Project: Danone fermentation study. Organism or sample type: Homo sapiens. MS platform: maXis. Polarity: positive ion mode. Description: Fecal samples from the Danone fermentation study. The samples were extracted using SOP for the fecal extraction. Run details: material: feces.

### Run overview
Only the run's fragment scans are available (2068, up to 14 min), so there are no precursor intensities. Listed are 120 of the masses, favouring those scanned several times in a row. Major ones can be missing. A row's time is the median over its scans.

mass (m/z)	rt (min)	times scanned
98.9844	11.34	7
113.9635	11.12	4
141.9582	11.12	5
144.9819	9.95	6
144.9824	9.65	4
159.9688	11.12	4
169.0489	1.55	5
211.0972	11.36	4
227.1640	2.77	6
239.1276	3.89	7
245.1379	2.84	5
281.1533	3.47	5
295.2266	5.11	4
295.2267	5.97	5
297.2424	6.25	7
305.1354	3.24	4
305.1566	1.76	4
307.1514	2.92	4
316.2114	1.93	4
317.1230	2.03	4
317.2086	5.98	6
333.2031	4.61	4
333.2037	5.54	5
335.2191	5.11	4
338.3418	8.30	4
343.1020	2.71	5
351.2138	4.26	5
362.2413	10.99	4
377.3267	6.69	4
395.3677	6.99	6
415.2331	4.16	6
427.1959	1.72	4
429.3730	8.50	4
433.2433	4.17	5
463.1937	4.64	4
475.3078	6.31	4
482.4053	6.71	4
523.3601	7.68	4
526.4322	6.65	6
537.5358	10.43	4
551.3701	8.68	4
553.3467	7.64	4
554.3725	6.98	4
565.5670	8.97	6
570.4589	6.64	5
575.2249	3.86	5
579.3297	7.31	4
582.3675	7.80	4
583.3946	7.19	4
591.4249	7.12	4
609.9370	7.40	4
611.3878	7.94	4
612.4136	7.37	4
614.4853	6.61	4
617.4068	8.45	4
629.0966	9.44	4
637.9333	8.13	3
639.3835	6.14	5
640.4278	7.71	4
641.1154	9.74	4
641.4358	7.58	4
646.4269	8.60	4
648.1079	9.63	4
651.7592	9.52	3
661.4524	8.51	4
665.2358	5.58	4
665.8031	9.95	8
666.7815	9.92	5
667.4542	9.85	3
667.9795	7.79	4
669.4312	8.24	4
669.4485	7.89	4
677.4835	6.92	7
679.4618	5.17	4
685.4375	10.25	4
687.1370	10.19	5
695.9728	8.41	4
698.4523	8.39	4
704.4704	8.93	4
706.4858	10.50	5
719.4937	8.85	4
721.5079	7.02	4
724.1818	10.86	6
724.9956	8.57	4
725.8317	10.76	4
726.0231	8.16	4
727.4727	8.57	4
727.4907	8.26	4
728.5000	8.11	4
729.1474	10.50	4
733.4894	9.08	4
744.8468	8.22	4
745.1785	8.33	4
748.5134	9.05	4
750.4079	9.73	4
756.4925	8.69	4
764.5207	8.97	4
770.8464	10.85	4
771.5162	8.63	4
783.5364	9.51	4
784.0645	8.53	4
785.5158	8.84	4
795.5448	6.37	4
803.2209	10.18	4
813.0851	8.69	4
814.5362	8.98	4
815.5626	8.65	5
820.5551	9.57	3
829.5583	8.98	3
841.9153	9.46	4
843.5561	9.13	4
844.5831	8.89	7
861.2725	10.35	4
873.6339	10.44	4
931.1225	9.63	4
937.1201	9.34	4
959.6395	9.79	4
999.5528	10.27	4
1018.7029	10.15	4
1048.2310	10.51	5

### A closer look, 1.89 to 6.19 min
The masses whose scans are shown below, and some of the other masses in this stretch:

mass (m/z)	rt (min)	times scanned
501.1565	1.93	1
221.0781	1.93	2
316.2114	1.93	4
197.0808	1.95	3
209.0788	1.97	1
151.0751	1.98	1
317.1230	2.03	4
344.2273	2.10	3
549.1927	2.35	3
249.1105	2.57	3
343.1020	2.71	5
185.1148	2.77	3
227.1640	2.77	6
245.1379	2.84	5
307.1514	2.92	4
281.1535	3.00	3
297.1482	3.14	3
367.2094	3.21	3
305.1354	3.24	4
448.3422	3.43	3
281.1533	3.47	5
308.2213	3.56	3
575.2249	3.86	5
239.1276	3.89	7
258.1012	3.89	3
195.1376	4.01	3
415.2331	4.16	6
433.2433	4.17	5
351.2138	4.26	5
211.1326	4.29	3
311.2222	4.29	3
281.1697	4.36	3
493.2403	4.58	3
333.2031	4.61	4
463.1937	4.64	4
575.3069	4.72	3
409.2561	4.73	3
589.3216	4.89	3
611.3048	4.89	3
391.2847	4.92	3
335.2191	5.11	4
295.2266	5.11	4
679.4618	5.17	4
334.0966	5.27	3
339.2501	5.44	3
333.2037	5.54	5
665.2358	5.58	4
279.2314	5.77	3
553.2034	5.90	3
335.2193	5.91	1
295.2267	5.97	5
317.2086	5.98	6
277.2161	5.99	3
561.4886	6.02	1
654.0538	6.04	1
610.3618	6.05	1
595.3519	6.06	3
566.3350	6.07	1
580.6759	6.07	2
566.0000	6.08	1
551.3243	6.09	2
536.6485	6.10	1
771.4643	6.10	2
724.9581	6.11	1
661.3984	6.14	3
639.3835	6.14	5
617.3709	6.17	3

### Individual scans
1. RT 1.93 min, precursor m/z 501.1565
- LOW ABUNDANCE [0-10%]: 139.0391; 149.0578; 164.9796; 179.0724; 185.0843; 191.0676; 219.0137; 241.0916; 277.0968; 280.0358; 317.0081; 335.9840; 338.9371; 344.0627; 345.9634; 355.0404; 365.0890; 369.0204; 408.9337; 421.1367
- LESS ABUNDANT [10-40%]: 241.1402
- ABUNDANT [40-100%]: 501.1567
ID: Ion formula probably C20H30NaO13+. This scan alone may not settle the call.

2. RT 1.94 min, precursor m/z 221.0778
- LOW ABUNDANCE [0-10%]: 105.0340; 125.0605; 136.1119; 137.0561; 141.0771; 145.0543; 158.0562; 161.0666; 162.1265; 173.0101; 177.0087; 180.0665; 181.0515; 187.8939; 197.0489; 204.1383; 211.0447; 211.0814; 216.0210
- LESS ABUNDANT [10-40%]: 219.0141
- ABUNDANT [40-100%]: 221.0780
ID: Ion formula probably C10H14NaO4+. This scan alone may not settle the call.

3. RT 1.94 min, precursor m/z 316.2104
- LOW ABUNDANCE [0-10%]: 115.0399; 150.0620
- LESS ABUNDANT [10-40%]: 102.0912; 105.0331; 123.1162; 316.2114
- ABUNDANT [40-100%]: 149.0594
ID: C16H30NO5+; most likely C16H29NO5 as [M+H]+. No structure assigned. This scan alone may not settle the call.
Candidates for C16H29NO5 [M+H]+, with the chance of each: 15% COC(=O)CCC(=O)OCCN1C(C)(C)CC(O)CC1(C)C; 4% COC(=O)CCC(=O)OC1CC(C)(C)N(CCO)C(C)(C)C1 (in silico); 81% something else
Assigned peaks: 316.2114 = precursor; 149.0594 = C9H9O2+; 123.1162 = C9H15+; 105.0331 = C7H5O+; 102.0912 = C5H12NO+

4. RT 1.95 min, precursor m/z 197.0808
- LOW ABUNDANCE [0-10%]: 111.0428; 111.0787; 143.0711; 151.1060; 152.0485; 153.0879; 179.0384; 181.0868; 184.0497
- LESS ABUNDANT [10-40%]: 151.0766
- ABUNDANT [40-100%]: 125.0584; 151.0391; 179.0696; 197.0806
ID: C10H13O4+; most likely C10H12O4 as [M+H]+. No structure assigned. This scan alone may not settle the call.
Candidates for C10H12O4 [M+H]+, with the chance of each: 31% beta-Hydroxypropiovanillone, COc1cc(C(=O)CCO)ccc1O; 7% Ethyl vanillate, CCOC(=O)c1ccc(O)c(OC)c1; 3% 2,4'-dihydroxy-3'-methoxypropiophenone, COc1cc(C(=O)C(C)O)ccc1O; 59% something else
Assigned peaks: 197.0806 = precursor; 179.0696 = C10H11O3+; 151.0391 = C8H7O3+

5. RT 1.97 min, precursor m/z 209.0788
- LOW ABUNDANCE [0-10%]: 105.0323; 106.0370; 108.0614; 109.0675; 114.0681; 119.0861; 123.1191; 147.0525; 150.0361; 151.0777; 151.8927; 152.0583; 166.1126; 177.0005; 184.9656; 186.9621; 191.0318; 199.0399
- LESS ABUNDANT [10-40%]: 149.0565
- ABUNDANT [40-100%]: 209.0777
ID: Ion formula probably C9H14NaO4+. This scan alone may not settle the call.

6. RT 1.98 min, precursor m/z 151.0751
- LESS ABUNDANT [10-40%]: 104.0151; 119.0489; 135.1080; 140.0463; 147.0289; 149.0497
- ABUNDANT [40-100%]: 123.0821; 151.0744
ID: C9H11O2+; most likely C9H10O2 as [M+H]+. No structure assigned.

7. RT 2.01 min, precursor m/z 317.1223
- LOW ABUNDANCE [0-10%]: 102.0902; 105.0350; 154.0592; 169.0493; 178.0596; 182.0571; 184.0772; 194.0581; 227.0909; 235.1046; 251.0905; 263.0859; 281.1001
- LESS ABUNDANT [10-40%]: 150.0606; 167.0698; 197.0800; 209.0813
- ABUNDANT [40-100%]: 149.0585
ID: Ion formula probably C14H21O8+. This spectrum alone may not be enough to confirm it.
Assigned peaks: 281.1001 = C14H17O6+; 251.0905 = C13H15O5+; 227.0909 = C11H15O5+; 209.0813 = C11H13O4+; 197.0800 = C10H13O4+; 169.0493 = C8H9O4+; 167.0698 = C9H11O3+; 149.0585 = C9H9O2+

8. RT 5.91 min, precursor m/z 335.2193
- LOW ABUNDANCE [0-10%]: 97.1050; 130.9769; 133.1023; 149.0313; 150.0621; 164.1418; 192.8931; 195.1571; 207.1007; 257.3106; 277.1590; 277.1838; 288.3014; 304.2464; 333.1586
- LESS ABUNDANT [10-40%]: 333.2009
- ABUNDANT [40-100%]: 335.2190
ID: Ion formula probably C18H32NaO4+. This scan alone may not settle the call.

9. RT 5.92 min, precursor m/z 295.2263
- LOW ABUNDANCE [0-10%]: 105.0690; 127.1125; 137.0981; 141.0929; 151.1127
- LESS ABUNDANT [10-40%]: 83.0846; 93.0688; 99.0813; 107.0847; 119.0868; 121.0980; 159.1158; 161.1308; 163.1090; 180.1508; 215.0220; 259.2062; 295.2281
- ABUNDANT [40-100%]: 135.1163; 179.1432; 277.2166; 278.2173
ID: A weak lead: FA 18:3;O, C18H30O3, [M+H]+.
Assigned peaks: 295.2281 = precursor; 277.2166 = C18H29O2+; 259.2062 = C18H27O+; 179.1432 = C12H19O+; 159.1158 = C12H15+; 135.1163 = C10H15+; 127.1125 = C8H15O+; 107.0847 = C8H11+; 105.0690 = C8H9+; 99.0813 = C6H11O+; 93.0688 = C7H9+; 83.0846 = C6H11+

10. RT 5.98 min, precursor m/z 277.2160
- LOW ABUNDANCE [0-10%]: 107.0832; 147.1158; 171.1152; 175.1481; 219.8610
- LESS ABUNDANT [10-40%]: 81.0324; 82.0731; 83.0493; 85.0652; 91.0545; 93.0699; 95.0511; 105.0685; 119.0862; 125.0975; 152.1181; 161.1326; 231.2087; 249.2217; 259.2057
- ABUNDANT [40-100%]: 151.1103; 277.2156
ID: Appears at about the same time as scan 9, and the two masses fit one molecule, C18H30O3, as [M+H]+ there and [M+H-H2O]+ here. That would make the ion C18H29O2+.

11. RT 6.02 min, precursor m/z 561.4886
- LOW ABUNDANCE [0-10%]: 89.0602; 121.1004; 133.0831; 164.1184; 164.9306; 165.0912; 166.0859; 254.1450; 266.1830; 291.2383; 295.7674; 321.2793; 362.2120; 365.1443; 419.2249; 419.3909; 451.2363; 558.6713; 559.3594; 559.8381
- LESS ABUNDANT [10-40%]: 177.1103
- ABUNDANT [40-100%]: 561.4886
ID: Ion formula probably C36H65O4+. This scan alone may not settle the call.

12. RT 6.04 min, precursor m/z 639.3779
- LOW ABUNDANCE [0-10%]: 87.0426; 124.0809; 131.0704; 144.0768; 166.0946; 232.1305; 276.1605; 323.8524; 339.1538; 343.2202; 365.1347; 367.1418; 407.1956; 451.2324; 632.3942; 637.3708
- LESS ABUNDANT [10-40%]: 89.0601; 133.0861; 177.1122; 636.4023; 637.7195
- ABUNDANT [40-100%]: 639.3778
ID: Small ions: 133.0861 C6H13O3+, 131.0704 C6H11O3+, 89.0601 C4H9O2+. Commonly read as 133.0861 (polyethylene glycol unit), 89.0601 (polyethylene glycol unit), though other structures fit.

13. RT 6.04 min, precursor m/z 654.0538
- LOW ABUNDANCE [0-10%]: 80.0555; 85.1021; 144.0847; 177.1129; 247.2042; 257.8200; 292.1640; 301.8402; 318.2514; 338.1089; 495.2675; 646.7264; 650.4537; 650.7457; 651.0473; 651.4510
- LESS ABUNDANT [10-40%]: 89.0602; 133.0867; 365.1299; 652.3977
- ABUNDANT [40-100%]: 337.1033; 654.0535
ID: Small ions: 133.0867 C6H13O3+, 89.0602 C4H9O2+. Commonly read as 133.0867 (polyethylene glycol unit), 89.0602 (polyethylene glycol unit), though other structures fit.

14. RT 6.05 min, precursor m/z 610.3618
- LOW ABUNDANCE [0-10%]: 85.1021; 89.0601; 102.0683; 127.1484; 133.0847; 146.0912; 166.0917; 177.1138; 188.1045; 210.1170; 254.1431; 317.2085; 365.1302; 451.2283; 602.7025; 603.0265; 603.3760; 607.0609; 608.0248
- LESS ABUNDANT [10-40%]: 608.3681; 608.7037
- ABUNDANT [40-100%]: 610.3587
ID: Small ions: 127.1484 C9H19+, 89.0601 C4H9O2+. Commonly read as 89.0601 (polyethylene glycol unit), though other structures fit.

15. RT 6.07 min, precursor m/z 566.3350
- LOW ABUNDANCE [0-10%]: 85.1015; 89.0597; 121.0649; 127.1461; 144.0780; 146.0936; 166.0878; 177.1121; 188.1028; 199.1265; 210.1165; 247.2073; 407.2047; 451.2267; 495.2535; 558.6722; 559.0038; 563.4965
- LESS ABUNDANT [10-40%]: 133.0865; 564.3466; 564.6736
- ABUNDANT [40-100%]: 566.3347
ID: Small ions: 133.0865 C6H13O3+, 121.0649 C8H9O+, 89.0597 C4H9O2+, 85.1015 C6H13+. Commonly read as 133.0865 (polyethylene glycol unit), 89.0597 (polyethylene glycol unit), though other structures fit.

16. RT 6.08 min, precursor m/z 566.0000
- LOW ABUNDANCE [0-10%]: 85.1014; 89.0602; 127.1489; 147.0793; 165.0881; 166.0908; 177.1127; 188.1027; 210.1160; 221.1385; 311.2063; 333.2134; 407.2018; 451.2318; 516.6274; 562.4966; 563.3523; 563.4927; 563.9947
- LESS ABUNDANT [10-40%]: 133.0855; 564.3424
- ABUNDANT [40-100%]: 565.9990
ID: Small ions: 127.1489 C9H19+, 89.0602 C4H9O2+, 85.1014 C6H13+. Commonly read as 89.0602 (polyethylene glycol unit), though other structures fit.

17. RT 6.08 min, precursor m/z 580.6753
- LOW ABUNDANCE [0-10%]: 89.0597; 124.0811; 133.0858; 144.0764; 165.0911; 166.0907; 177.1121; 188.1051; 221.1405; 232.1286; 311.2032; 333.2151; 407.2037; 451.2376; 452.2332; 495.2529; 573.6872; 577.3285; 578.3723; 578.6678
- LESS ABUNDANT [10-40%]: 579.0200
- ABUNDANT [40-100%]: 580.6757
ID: Small ions: 144.0764 C5H10N3O2+, 89.0597 C4H9O2+. Commonly read as 89.0597 (polyethylene glycol unit), though other structures fit.

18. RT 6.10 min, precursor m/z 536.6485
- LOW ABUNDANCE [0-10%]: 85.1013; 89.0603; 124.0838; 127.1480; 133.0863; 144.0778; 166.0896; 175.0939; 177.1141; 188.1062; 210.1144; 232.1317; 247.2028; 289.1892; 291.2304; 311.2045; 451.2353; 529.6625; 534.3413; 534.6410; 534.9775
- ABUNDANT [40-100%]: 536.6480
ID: Small ions: 133.0863 C6H13O3+, 127.1480 C9H19+, 89.0603 C4H9O2+, 85.1013 C6H13+. Commonly read as 133.0863 (polyethylene glycol unit), 89.0603 (polyethylene glycol unit), though other structures fit.

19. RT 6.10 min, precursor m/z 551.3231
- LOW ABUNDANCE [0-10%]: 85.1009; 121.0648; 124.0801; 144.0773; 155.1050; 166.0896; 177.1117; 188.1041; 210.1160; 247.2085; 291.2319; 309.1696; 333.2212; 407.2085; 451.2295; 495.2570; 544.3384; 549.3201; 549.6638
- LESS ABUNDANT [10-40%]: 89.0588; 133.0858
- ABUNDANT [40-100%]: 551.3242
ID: Small ions: 121.0648 C8H9O+, 89.0588 C4H9O2+, 85.1009 C6H13+. Commonly read as 89.0588 (polyethylene glycol unit), though other structures fit.

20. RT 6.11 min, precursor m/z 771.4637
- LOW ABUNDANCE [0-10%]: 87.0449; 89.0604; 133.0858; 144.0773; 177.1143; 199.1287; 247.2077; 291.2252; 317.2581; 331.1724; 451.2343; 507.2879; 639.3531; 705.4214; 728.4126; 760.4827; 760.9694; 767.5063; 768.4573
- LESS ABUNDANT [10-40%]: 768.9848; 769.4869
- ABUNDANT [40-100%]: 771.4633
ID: Small ions: 133.0858 C6H13O3+, 89.0604 C4H9O2+. Commonly read as 133.0858 (polyethylene glycol unit), 89.0604 (polyethylene glycol unit), though other structures fit.

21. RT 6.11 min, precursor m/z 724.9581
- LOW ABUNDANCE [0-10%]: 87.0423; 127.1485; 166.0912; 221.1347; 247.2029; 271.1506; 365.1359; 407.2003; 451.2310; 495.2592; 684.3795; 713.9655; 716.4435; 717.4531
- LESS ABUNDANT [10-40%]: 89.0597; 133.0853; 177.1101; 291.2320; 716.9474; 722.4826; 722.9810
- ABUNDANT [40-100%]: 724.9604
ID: Small ions: 127.1485 C9H19+, 89.0597 C4H9O2+. Commonly read as 89.0597 (polyethylene glycol unit), though other structures fit.

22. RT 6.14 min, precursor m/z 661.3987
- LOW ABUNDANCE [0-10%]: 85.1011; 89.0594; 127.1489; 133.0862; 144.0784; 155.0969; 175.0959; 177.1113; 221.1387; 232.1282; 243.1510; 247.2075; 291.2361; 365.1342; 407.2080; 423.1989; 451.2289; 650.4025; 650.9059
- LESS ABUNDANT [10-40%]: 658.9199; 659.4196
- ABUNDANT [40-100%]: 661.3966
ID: Ion formula probably C30H61O15+.

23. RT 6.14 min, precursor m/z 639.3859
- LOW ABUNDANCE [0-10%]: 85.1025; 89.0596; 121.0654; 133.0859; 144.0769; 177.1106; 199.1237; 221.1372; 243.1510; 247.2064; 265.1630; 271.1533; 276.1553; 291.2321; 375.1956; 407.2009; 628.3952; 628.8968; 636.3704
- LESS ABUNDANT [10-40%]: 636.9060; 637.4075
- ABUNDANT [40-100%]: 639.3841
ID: Small ions: 133.0859 C6H13O3+, 121.0654 C8H9O+, 89.0596 C4H9O2+. Commonly read as 133.0859 (polyethylene glycol unit), 89.0596 (polyethylene glycol unit), though other structures fit.

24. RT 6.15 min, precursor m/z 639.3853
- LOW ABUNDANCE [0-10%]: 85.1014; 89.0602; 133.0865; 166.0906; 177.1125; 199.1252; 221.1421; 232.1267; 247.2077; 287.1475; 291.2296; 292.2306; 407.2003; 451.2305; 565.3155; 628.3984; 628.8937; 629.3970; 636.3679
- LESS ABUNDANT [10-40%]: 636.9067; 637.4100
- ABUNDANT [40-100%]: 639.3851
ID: Small ions: 133.0865 C6H13O3+, 89.0602 C4H9O2+, 85.1014 C6H13+. Commonly read as 133.0865 (polyethylene glycol unit), 89.0602 (polyethylene glycol unit), though other structures fit.

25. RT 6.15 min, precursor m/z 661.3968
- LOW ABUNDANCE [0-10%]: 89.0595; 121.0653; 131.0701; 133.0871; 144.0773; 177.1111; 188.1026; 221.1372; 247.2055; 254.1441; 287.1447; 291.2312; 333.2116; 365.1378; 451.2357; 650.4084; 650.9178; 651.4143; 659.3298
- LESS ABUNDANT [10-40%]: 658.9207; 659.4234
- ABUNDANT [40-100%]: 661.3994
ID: Ion formula probably C30H61O15+.

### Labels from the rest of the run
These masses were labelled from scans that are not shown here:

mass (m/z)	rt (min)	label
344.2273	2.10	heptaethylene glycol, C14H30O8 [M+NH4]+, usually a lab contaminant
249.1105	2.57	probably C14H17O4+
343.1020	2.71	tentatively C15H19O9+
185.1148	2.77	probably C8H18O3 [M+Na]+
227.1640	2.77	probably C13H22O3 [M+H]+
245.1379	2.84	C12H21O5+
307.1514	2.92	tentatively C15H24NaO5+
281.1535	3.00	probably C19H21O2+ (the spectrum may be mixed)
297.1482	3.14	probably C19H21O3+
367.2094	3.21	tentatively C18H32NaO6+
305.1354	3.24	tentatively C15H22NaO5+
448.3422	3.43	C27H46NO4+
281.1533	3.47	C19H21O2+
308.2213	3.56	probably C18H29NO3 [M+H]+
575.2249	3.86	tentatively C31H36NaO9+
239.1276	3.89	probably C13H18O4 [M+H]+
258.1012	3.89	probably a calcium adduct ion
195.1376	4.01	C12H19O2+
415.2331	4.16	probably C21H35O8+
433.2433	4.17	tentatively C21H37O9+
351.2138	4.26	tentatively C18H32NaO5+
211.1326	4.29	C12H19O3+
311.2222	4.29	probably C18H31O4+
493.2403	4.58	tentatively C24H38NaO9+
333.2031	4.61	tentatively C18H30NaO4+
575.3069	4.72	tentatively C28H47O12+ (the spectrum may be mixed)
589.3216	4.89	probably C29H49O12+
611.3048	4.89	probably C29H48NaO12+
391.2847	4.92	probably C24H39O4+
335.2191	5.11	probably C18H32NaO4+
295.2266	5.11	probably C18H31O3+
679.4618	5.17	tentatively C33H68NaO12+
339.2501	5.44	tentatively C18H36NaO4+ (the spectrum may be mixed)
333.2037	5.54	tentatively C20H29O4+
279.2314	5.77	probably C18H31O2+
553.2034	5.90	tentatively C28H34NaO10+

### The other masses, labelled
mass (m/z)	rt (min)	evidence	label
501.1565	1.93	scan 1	tentatively C20H30NaO13+
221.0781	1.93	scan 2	tentatively C10H14NaO4+
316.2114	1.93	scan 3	probably C16H29NO5 [M+H]+
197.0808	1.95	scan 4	probably C10H12O4 [M+H]+
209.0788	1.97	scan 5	tentatively C9H14NaO4+
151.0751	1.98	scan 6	probably C9H10O2 [M+H]+
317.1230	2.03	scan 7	tentatively C14H21O8+
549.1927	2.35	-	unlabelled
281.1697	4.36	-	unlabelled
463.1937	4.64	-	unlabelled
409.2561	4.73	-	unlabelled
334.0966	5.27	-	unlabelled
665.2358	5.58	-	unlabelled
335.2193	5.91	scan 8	tentatively C18H32NaO4+
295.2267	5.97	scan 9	tentatively FA 18:3;O, C18H30O3 [M+H]+
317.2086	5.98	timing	probably [M+Na]+ of the molecule that gives 295.2267 (tentatively FA 18:3;O)
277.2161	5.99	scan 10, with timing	probably [M+H-H2O]+ of the molecule that gives 295.2267 (tentatively FA 18:3;O)
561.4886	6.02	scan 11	tentatively C36H65O4+
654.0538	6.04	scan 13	unlabelled
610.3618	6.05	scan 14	unlabelled
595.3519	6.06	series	likely an ethoxylated polymer, in a series 44.026 Da apart in neutral mass
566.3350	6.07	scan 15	unlabelled
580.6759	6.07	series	likely an ethoxylated polymer, in a series 44.026 Da apart in neutral mass
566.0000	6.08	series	likely an ethoxylated polymer, in a series 44.026 Da apart in neutral mass
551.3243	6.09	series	likely an ethoxylated polymer, in a series 44.026 Da apart in neutral mass
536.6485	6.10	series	likely an ethoxylated polymer, in a series 44.026 Da apart in neutral mass
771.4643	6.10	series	likely an ethoxylated polymer, in a series 44.026 Da apart in neutral mass
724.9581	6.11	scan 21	unlabelled
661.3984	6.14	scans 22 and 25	tentatively C30H61O15+, in a PEG-type series, so probably a contaminant
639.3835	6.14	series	likely an ethoxylated polymer, in a series 44.026 Da apart in neutral mass
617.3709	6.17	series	likely an ethoxylated polymer, in a series 44.026 Da apart in neutral mass

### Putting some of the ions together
- At 5.97 min, 3 masses probably come from one molecule, tentatively FA 18:3;O (C18H30O3): 295.2267 [M+H]+, 317.2086 [M+Na]+ and 277.2161 [M+H-H2O]+.